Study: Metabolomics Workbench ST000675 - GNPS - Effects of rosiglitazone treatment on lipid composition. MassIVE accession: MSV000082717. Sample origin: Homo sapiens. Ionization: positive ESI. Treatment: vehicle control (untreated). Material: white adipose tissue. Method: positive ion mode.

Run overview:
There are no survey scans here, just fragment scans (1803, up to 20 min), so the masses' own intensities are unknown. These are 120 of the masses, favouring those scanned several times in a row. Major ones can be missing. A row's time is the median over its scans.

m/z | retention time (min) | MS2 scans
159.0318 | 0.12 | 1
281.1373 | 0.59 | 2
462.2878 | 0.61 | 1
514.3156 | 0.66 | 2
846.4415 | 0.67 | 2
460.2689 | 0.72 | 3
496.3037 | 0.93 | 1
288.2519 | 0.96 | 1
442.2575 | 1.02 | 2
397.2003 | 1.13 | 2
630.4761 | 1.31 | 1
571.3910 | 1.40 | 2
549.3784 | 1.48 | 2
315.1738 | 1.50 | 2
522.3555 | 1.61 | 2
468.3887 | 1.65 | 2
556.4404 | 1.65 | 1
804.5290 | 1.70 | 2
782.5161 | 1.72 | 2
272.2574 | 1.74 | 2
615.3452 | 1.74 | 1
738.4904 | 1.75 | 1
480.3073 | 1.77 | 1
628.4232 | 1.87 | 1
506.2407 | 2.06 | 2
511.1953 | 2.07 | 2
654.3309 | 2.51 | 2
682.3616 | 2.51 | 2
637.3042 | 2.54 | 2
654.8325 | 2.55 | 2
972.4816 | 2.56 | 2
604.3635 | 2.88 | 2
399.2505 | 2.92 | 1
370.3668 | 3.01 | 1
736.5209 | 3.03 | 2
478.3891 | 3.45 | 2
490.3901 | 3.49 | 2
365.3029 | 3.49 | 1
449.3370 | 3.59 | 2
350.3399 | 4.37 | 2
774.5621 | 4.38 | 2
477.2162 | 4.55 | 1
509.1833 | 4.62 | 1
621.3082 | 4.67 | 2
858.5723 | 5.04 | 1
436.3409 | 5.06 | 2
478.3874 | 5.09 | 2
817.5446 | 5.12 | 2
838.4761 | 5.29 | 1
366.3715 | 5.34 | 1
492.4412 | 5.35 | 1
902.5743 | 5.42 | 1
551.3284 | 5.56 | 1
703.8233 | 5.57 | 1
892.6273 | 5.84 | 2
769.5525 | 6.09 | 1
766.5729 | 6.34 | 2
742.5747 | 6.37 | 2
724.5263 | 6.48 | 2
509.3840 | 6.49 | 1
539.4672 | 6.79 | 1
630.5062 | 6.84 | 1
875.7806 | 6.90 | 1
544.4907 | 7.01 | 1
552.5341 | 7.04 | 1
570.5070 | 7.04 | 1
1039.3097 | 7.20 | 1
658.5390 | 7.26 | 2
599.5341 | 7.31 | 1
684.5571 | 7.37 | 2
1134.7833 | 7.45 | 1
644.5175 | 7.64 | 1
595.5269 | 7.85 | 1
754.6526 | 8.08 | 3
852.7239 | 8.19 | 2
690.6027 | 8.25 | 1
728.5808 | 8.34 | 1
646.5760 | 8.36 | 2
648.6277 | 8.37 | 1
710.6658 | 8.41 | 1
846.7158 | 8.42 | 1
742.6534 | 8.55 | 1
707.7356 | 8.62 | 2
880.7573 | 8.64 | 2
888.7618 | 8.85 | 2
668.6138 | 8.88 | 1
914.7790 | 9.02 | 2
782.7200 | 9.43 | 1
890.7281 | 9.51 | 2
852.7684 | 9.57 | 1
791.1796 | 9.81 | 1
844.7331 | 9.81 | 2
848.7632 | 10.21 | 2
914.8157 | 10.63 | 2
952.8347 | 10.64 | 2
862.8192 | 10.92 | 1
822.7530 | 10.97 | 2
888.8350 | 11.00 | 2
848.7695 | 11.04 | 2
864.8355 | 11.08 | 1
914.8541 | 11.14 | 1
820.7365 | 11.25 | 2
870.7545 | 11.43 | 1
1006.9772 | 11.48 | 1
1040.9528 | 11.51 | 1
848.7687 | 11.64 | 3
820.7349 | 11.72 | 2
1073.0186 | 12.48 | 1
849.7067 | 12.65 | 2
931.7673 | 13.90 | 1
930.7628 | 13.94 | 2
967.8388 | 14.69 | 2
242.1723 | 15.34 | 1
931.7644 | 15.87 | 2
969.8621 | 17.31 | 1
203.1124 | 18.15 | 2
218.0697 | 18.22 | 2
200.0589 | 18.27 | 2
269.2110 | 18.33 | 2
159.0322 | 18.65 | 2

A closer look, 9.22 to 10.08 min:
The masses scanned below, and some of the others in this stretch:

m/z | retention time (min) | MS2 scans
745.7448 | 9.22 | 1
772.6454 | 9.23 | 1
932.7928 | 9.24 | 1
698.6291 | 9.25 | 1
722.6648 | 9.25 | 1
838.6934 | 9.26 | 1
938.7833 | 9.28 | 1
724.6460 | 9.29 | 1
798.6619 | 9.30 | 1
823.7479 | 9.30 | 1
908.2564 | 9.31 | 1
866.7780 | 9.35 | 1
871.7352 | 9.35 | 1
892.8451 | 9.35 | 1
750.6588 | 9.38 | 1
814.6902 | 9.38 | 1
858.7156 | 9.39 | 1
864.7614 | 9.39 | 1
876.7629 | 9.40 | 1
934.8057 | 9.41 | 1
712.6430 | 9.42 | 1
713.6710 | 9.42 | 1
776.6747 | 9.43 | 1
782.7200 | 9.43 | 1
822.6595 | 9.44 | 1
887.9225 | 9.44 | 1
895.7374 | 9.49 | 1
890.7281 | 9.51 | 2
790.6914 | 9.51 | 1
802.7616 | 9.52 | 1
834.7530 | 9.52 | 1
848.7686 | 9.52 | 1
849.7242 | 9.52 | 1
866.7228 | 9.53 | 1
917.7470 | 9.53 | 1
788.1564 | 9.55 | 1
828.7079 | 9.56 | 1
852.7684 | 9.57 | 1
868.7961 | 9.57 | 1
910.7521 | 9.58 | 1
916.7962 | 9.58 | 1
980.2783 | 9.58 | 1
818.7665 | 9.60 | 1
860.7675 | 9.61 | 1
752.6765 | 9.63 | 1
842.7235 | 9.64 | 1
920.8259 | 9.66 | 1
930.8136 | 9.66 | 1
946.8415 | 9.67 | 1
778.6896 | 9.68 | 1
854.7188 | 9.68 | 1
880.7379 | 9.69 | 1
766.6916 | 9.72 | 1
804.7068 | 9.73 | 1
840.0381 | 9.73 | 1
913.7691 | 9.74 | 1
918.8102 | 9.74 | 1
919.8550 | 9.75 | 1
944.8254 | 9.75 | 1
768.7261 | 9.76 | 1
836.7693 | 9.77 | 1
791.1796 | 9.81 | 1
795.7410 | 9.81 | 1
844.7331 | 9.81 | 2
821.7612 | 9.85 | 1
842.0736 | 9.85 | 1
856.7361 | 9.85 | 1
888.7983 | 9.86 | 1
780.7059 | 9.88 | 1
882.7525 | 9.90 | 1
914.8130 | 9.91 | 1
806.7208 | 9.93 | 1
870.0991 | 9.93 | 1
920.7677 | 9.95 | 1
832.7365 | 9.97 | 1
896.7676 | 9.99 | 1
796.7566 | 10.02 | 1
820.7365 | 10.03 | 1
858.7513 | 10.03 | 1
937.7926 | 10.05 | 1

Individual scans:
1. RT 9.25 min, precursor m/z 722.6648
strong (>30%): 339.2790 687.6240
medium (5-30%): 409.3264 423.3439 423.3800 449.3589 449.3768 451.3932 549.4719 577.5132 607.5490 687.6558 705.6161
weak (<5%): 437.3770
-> The ion is C45H88NO5+.

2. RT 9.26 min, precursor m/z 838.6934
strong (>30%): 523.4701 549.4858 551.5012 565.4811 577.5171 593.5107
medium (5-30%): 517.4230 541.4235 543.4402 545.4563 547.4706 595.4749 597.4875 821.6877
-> Ion formula probably C53H92NO6+. Confidence 0.87.
Fragment ions: 821.6877 C53H91NO5+•; 597.4875 C39H65O4+; 595.4749 C39H63O4+; 577.5171 C37H69O4+; 565.4811 C35H65O5+; 551.5012 C35H67O4+; 549.4858 C35H65O4+; 547.4706 C35H63O4+; 545.4563 C35H61O4+; 543.4402 C35H59O4+; 541.4235 C35H57O4+; 523.4701 C33H63O4+; 517.4230 C33H57O4+

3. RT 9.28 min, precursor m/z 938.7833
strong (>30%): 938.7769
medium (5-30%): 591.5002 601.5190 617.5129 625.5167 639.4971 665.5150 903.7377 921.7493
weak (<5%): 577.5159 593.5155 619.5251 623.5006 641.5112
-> Ion formula probably C59H104NO7+. A better scan would help confirm this. Confidence 0.65.
Fragment ions: 938.7769 precursor; 665.5150 C43H69O5+; 641.5112 C41H69O5+; 639.4971 C41H67O5+; 625.5167 C41H69O4+; 623.5006 C41H67O4+; 617.5129 C39H69O5+; 601.5190 C39H69O4+; 593.5155 C37H69O5+; 591.5002 C37H67O5+

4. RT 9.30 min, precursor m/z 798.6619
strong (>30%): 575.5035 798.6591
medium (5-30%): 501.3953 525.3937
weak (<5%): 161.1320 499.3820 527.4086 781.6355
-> Ion formula probably C50H88NO6+.
Fragment ions: 798.6591 precursor; 575.5035 C37H67O4+; 525.3937 C34H53O4+; 501.3953 C32H53O4+; 161.1320 C12H17+

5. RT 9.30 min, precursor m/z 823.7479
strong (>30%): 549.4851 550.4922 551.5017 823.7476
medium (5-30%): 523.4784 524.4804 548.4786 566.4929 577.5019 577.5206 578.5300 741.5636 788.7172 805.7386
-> Ion formula probably C50H99N2O6+. This ion alone may not settle the call. Confidence 0.77.
Fragment ions: 823.7476 precursor; 805.7386 C50H97N2O5+ loss of H2O; 788.7172 C50H94NO5+ loss of H2O + NH3; 577.5206 C37H69O4+; 551.5017 C35H67O4+; 549.4851 C30H65N2O6+

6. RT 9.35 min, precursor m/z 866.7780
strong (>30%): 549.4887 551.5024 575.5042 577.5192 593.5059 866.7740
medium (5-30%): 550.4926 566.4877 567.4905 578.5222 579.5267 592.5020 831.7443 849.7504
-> Precursor loses H2O + NH3 to 831.7443. No confident formula. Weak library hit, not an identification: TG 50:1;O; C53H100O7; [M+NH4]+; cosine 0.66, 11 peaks.

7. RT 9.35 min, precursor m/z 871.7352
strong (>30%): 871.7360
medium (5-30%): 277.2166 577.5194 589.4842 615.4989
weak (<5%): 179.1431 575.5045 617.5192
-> Ion formula probably C55H99O7+.
Fragment ions: 871.7360 precursor; 615.4989 C39H67O5+; 589.4842 C37H65O5+; 577.5194 C37H69O4+; 575.5045 C37H67O4+; 277.2166 C18H29O2+; 179.1431 C12H19O+

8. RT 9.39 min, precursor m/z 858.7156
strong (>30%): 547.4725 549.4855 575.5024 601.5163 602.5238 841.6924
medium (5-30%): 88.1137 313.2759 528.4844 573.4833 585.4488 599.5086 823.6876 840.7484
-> Ion formula probably C53H96NO7+. Confidence 0.70. Class: Glycerolipids.
Fragment ions: 841.6924 C53H93O7+ loss of NH3; 601.5163 C39H69O4+; 585.4488 C37H61O5+; 575.5024 C37H67O4+; 549.4855 C35H65O4+; 547.4725 C35H63O4+; 313.2759 C19H37O3+

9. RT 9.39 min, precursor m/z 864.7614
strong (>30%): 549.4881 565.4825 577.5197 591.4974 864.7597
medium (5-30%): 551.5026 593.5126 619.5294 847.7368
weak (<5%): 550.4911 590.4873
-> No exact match. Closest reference: TG 49:1 ([M+NH4]+ 836.7702), shifted by +27.9949 (+CO). (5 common, 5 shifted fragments) Formula C53H98O7, [M+NH4]+. The scaffold is a hypothesis.
Fragment ions: 864.7597 precursor; 619.5294 C39H71O5+; 593.5126 C37H69O5+; 591.4974 C37H67O5+; 577.5197 C37H69O4+; 565.4825 C35H65O5+; 551.5026 C35H67O4+; 549.4881 C35H65O4+

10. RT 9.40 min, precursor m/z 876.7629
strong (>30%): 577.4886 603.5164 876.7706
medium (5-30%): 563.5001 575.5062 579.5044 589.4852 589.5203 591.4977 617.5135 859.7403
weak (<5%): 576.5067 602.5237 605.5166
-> The ion is C54H102NO7+. Confidence 0.95. Class: Glycerolipids.
Fragment ions: 876.7706 precursor; 859.7403 C54H99O7+ loss of NH3; 617.5135 C39H69O5+; 605.5166 C38H69O5+; 591.4977 C37H67O5+; 589.5203 C38H69O4+; 589.4852 C37H65O5+; 575.5062 C37H67O4+

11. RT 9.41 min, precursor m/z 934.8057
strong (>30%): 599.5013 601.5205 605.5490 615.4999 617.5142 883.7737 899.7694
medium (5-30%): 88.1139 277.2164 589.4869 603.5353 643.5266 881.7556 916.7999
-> The ion is C57H108NO8+. Confidence 0.95. Class: Glycerolipids.
Fragment ions: 916.7999 C57H106NO7+ loss of H2O; 899.7694 C57H103O7+ loss of H2O + NH3; 881.7556 C57H101O6+ loss of 2 H2O + NH3; 617.5142 C39H69O5+; 605.5490 C39H73O4+; 603.5353 C39H71O4+; 601.5205 C39H69O4+; 589.4869 C37H65O5+; 277.2164 C18H29O2+

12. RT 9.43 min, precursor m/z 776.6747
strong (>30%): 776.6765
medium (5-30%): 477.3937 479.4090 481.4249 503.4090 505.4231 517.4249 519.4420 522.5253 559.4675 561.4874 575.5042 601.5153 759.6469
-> The ion is C48H90NO6+. Confidence 0.99. Class: Glycerolipids.
Fragment ions: 776.6765 precursor; 759.6469 C48H87O6+ loss of NH3; 575.5042 C37H67O4+; 561.4874 C36H65O4+; 522.5253 C34H68NO2+; 519.4420 C33H59O4+; 517.4249 C33H57O4+; 505.4231 C32H57O4+; 503.4090 C32H55O4+; 481.4249 C30H57O4+; 479.4090 C30H55O4+; 477.3937 C30H53O4+

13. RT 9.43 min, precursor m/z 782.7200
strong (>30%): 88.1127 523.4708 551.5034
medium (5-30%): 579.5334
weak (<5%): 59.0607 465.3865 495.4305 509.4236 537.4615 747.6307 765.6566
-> The ion is C48H96NO6+. Confidence 1.00. Class: Glycerolipids.
Fragment ions: 579.5334 C37H71O4+; 551.5034 C35H67O4+; 523.4708 C33H63O4+

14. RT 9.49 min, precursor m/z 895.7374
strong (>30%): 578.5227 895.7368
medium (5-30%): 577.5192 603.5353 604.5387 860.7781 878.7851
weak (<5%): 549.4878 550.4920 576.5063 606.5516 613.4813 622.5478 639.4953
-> Ion formula probably C55H100NaO7+.

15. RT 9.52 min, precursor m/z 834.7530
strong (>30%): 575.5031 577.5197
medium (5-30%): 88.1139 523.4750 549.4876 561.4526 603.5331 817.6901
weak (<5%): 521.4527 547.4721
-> The ion is C52H100NO6+. Confidence 0.92. Class: Glycerolipids.
Fragment ions: 603.5331 C39H71O4+; 577.5197 C37H69O4+; 575.5031 C37H67O4+; 549.4876 C35H65O4+; 523.4750 C33H63O4+

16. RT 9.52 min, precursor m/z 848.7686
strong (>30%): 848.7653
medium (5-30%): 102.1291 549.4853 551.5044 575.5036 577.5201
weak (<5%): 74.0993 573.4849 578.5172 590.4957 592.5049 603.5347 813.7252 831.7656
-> The ion is C53H102NO6+. Confidence 0.99. Class: Glycerolipids.
Fragment ions: 848.7653 precursor; 603.5347 C39H71O4+; 592.5049 C37H68O5+•; 578.5172 C36H68NO4+; 577.5201 C37H69O4+; 575.5036 C37H67O4+; 551.5044 C35H67O4+; 549.4853 C35H65O4+

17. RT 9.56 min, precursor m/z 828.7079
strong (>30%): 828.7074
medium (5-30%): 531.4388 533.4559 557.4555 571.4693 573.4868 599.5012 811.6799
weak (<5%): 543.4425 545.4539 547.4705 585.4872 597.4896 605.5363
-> Level 3: TG 49:5 | C52H90O6 | [M+NH4]+. Sum composition; the individual chains are not resolved.
Fragment ions: 828.7074 precursor; 811.6799 C52H91O6+ loss of NH3; 605.5363 C38H71NO4+•; 599.5012 C39H67O4+; 597.4896 C39H65O4+; 585.4872 C38H65O4+; 573.4868 C37H65O4+; 557.4555 C36H61O4+; 547.4705 C35H63O4+; 545.4539 C35H61O4+; 543.4425 C35H59O4+; 533.4559 C34H61O4+; 531.4388 C34H59O4+

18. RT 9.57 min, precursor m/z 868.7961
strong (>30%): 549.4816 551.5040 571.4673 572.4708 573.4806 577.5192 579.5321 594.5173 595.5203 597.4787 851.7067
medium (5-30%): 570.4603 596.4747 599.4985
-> Ion formula probably C53H106NO7+. This spectrum alone may not be enough to confirm it.

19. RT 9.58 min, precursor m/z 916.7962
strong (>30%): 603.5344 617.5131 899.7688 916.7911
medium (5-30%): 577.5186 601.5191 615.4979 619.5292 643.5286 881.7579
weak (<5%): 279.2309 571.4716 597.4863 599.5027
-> Ion C57H106NO7+; neutral C57H102O7, RDBE 7; structure open.
Fragment ions: 916.7911 precursor; 899.7688 C57H103O7+ loss of NH3; 881.7579 C57H101O6+ loss of H2O + NH3; 643.5286 C41H71O5+; 619.5292 C39H71O5+; 617.5131 C39H69O5+; 615.4979 C39H67O5+; 603.5344 C39H71O4+; 601.5191 C39H69O4+; 577.5186 C37H69O4+; 571.4716 C37H63O4+

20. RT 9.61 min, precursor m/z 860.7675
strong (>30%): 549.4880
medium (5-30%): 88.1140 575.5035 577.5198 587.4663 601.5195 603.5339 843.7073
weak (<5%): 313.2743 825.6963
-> Likely formula C54H98O6 ([M+NH4]+, ion C54H102NO6+). Confidence 0.95. Class: Glycerolipids.
Fragment ions: 603.5339 C39H71O4+; 601.5195 C39H69O4+; 577.5198 C37H69O4+; 575.5035 C37H67O4+; 549.4880 C35H65O4+

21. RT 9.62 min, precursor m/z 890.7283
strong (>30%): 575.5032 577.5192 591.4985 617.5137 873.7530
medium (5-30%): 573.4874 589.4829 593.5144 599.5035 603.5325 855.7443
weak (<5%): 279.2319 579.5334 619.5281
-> Ion formula probably C57H96NO6+.
Fragment ions: 617.5137 C39H69O5+; 603.5325 C39H71O4+; 599.5035 C39H67O4+; 593.5144 C37H69O5+; 591.4985 C37H67O5+; 589.4829 C37H65O5+; 577.5192 C37H69O4+; 575.5032 C37H67O4+; 573.4874 C37H65O4+

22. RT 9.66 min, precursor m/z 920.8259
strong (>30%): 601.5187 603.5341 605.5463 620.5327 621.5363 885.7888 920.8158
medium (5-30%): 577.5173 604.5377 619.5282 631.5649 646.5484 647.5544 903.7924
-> The ion is C57H110NO7+. Confidence 0.98. Class: Glycerolipids.
Fragment ions: 885.7888 C57H105O6+ loss of H2O + NH3; 631.5649 C41H75O4+; 621.5363 C38H71NO5+•; 619.5282 C39H71O5+; 603.5341 C39H71O4+; 577.5173 C37H69O4+

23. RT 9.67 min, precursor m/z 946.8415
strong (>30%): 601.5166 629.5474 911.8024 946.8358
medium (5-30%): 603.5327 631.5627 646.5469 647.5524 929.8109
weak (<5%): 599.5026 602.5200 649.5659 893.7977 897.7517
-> No confident formula. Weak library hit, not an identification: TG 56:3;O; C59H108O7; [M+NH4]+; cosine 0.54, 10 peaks. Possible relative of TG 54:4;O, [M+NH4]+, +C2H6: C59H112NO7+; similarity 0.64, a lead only.

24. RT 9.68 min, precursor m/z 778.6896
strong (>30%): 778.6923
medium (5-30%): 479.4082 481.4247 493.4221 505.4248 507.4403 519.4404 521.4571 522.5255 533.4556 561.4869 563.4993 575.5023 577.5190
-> The ion is C48H92NO6+. Confidence 1.00. Class: Glycerolipids.
Fragment ions: 778.6923 precursor; 577.5190 C37H69O4+; 575.5023 C37H67O4+; 561.4869 C36H65O4+; 533.4556 C34H61O4+; 522.5255 C34H68NO2+; 521.4571 C33H61O4+; 519.4404 C33H59O4+; 507.4403 C32H59O4+; 505.4248 C32H57O4+; 481.4247 C30H57O4+; 479.4082 C30H55O4+

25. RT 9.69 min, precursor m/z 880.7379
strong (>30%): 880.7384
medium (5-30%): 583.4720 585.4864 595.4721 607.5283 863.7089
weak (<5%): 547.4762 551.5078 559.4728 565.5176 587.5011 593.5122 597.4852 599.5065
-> Level 3: TG 53:7 | C56H94O6 | [M+NH4]+.
Fragment ions: 880.7384 precursor; 863.7089 C56H95O6+ loss of NH3; 607.5283 C38H71O5+; 599.5065 C39H67O4+; 597.4852 C39H65O4+; 595.4721 C39H63O4+; 593.5122 C37H69O5+; 587.5011 C38H67O4+; 585.4864 C38H65O4+; 583.4720 C38H63O4+; 565.5176 C36H69O4+; 559.4728 C36H63O4+; 551.5078 C38H65NO+•; 547.4762 C38H61NO+•

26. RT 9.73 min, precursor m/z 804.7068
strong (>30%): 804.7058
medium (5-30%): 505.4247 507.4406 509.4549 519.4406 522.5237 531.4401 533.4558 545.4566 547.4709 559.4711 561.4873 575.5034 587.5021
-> The ion is C50H94NO6+. Confidence 0.98. Class: Glycerolipids.
Fragment ions: 804.7058 precursor; 587.5021 C38H67O4+; 575.5034 C37H67O4+; 561.4873 C36H65O4+; 559.4711 C36H63O4+; 547.4709 C35H63O4+; 545.4566 C35H61O4+; 533.4558 C34H61O4+; 531.4401 C34H59O4+; 522.5237 C34H68NO2+; 519.4406 C33H59O4+; 509.4549 C32H61O4+; 507.4406 C32H59O4+; 505.4247 C32H57O4+

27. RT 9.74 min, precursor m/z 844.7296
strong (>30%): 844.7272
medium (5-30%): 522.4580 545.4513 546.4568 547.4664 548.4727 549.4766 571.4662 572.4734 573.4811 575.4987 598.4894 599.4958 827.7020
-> The ion is C53H96NO6+. The selected precursor is its M+2 isotope peak.

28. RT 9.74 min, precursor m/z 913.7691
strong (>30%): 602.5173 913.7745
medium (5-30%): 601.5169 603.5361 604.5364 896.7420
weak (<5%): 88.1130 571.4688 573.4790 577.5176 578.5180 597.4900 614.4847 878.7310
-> Ion formula probably C57H102NO7+. The selected precursor is its M+1 isotope peak. Confidence 0.78.

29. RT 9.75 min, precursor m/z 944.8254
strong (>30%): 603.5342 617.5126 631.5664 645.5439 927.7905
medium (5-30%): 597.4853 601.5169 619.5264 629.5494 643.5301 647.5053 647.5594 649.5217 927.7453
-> Likely formula C59H106O7 ([M+NH4]+, ion C59H110NO7+). Confidence 0.92. Class: Glycerolipids.
Fragment ions: 647.5594 C41H75O5+; 645.5439 C41H73O5+; 643.5301 C41H71O5+; 631.5664 C41H75O4+; 629.5494 C41H73O4+; 617.5126 C39H69O5+; 603.5342 C39H71O4+; 601.5169 C39H69O4+

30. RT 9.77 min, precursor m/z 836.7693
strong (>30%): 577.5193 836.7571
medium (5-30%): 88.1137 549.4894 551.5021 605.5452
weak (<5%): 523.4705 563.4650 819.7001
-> The ion is C52H102NO6+. Confidence 0.99. Class: Glycerolipids.
Fragment ions: 577.5193 C37H69O4+; 551.5021 C35H67O4+; 549.4894 C35H65O4+; 523.4705 C33H63O4+

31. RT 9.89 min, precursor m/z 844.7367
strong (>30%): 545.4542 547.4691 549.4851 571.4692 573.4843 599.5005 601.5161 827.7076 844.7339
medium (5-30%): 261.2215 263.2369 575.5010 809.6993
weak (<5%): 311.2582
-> triacylglycerol; TG 50:4; C53H94O6; [M+NH4]+.
Fragment ions: 844.7339 precursor; 809.6993 C53H93O5+ loss of H2O + NH3; 575.5010 C37H67O4+; 545.4542 C35H61O4+; 311.2582 C19H35O3+; 263.2369 C18H31O+; 261.2215 C18H29O+

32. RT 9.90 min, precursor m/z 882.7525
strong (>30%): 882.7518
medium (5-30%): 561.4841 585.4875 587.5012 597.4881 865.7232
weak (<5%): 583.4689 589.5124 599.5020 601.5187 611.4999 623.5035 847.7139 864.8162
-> Lipid: TG 53:6 (C56H96O6, [M+NH4]+). Only the total of carbons and double bonds is known.
Fragment ions: 882.7518 precursor; 847.7139 C56H95O5+ loss of H2O + NH3; 623.5035 C41H67O4+; 601.5187 C39H69O4+; 599.5020 C39H67O4+; 597.4881 C39H65O4+; 587.5012 C38H67O4+; 585.4875 C38H65O4+

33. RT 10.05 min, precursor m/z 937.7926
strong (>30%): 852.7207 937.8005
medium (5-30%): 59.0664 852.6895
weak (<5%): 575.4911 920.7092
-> The ion is C59H105N2O6+. This ion alone may not settle the call. Confidence 0.94.

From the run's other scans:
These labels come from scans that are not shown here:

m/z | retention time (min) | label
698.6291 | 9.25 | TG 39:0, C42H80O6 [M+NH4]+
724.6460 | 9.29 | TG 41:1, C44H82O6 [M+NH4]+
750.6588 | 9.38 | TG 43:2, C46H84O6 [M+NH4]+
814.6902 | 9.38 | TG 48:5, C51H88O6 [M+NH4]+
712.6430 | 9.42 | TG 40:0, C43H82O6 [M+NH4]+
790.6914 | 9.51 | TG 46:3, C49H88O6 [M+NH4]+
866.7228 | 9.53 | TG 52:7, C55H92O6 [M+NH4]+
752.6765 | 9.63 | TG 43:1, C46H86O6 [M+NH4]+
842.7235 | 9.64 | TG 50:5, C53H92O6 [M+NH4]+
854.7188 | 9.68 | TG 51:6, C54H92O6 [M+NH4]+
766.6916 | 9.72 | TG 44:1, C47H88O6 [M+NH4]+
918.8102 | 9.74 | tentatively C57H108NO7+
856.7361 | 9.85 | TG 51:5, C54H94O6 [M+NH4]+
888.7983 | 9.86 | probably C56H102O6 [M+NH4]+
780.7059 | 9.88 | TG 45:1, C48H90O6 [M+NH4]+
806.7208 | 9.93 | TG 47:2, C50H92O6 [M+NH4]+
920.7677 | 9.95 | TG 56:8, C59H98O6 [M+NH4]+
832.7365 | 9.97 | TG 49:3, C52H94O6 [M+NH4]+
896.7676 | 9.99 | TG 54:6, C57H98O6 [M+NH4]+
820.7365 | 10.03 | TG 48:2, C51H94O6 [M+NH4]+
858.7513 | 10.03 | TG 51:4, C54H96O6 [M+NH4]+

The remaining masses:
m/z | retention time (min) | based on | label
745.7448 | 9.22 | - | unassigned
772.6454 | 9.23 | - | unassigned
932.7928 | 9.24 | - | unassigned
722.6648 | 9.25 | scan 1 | probably C45H88NO5+
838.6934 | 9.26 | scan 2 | tentatively C53H92NO6+
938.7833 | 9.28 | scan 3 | tentatively C59H104NO7+
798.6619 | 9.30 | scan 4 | tentatively C50H88NO6+
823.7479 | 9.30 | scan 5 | tentatively C50H99N2O6+
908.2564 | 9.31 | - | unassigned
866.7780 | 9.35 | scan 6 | unassigned
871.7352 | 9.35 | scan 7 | tentatively C55H99O7+
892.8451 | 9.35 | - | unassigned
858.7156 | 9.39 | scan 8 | tentatively C53H96NO7+
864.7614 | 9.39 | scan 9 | probably C53H98O7 [M+NH4]+
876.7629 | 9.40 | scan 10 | C54H102NO7+
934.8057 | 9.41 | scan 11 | C57H108NO8+
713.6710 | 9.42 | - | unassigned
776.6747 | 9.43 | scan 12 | C48H90NO6+
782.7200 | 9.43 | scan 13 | C48H96NO6+
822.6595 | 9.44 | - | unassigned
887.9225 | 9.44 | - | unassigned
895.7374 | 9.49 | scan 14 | tentatively C55H100NaO7+
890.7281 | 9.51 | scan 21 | tentatively C57H96NO6+
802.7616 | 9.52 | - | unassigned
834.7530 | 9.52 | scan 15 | C52H100NO6+
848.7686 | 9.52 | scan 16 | C53H102NO6+
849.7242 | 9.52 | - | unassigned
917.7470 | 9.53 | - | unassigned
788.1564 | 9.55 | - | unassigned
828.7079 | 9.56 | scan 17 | TG 49:5, C52H90O6 [M+NH4]+
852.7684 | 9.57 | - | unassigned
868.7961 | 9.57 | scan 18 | tentatively C53H106NO7+
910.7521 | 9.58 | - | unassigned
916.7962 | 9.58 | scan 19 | C57H106NO7+
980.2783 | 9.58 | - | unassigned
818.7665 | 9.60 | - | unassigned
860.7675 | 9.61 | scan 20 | probably C54H98O6 [M+NH4]+
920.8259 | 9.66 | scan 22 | C57H110NO7+
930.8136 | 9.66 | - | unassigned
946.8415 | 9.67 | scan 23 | unassigned
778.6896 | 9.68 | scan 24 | C48H92NO6+
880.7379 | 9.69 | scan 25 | TG 53:7, C56H94O6 [M+NH4]+
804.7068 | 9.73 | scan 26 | C50H94NO6+
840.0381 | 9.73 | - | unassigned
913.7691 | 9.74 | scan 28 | perhaps an isotope peak of C57H102NO7+
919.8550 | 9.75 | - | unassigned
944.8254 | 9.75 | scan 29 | probably C59H106O7 [M+NH4]+
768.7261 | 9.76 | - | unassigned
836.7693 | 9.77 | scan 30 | C52H102NO6+
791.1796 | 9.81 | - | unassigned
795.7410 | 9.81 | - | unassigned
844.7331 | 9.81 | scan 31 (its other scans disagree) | TG 50:4, C53H94O6 [M+NH4]+
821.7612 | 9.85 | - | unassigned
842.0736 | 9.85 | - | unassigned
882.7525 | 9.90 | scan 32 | TG 53:6, C56H96O6 [M+NH4]+
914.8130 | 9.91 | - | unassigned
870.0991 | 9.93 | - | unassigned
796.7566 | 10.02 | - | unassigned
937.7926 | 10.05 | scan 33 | probably C59H105N2O6+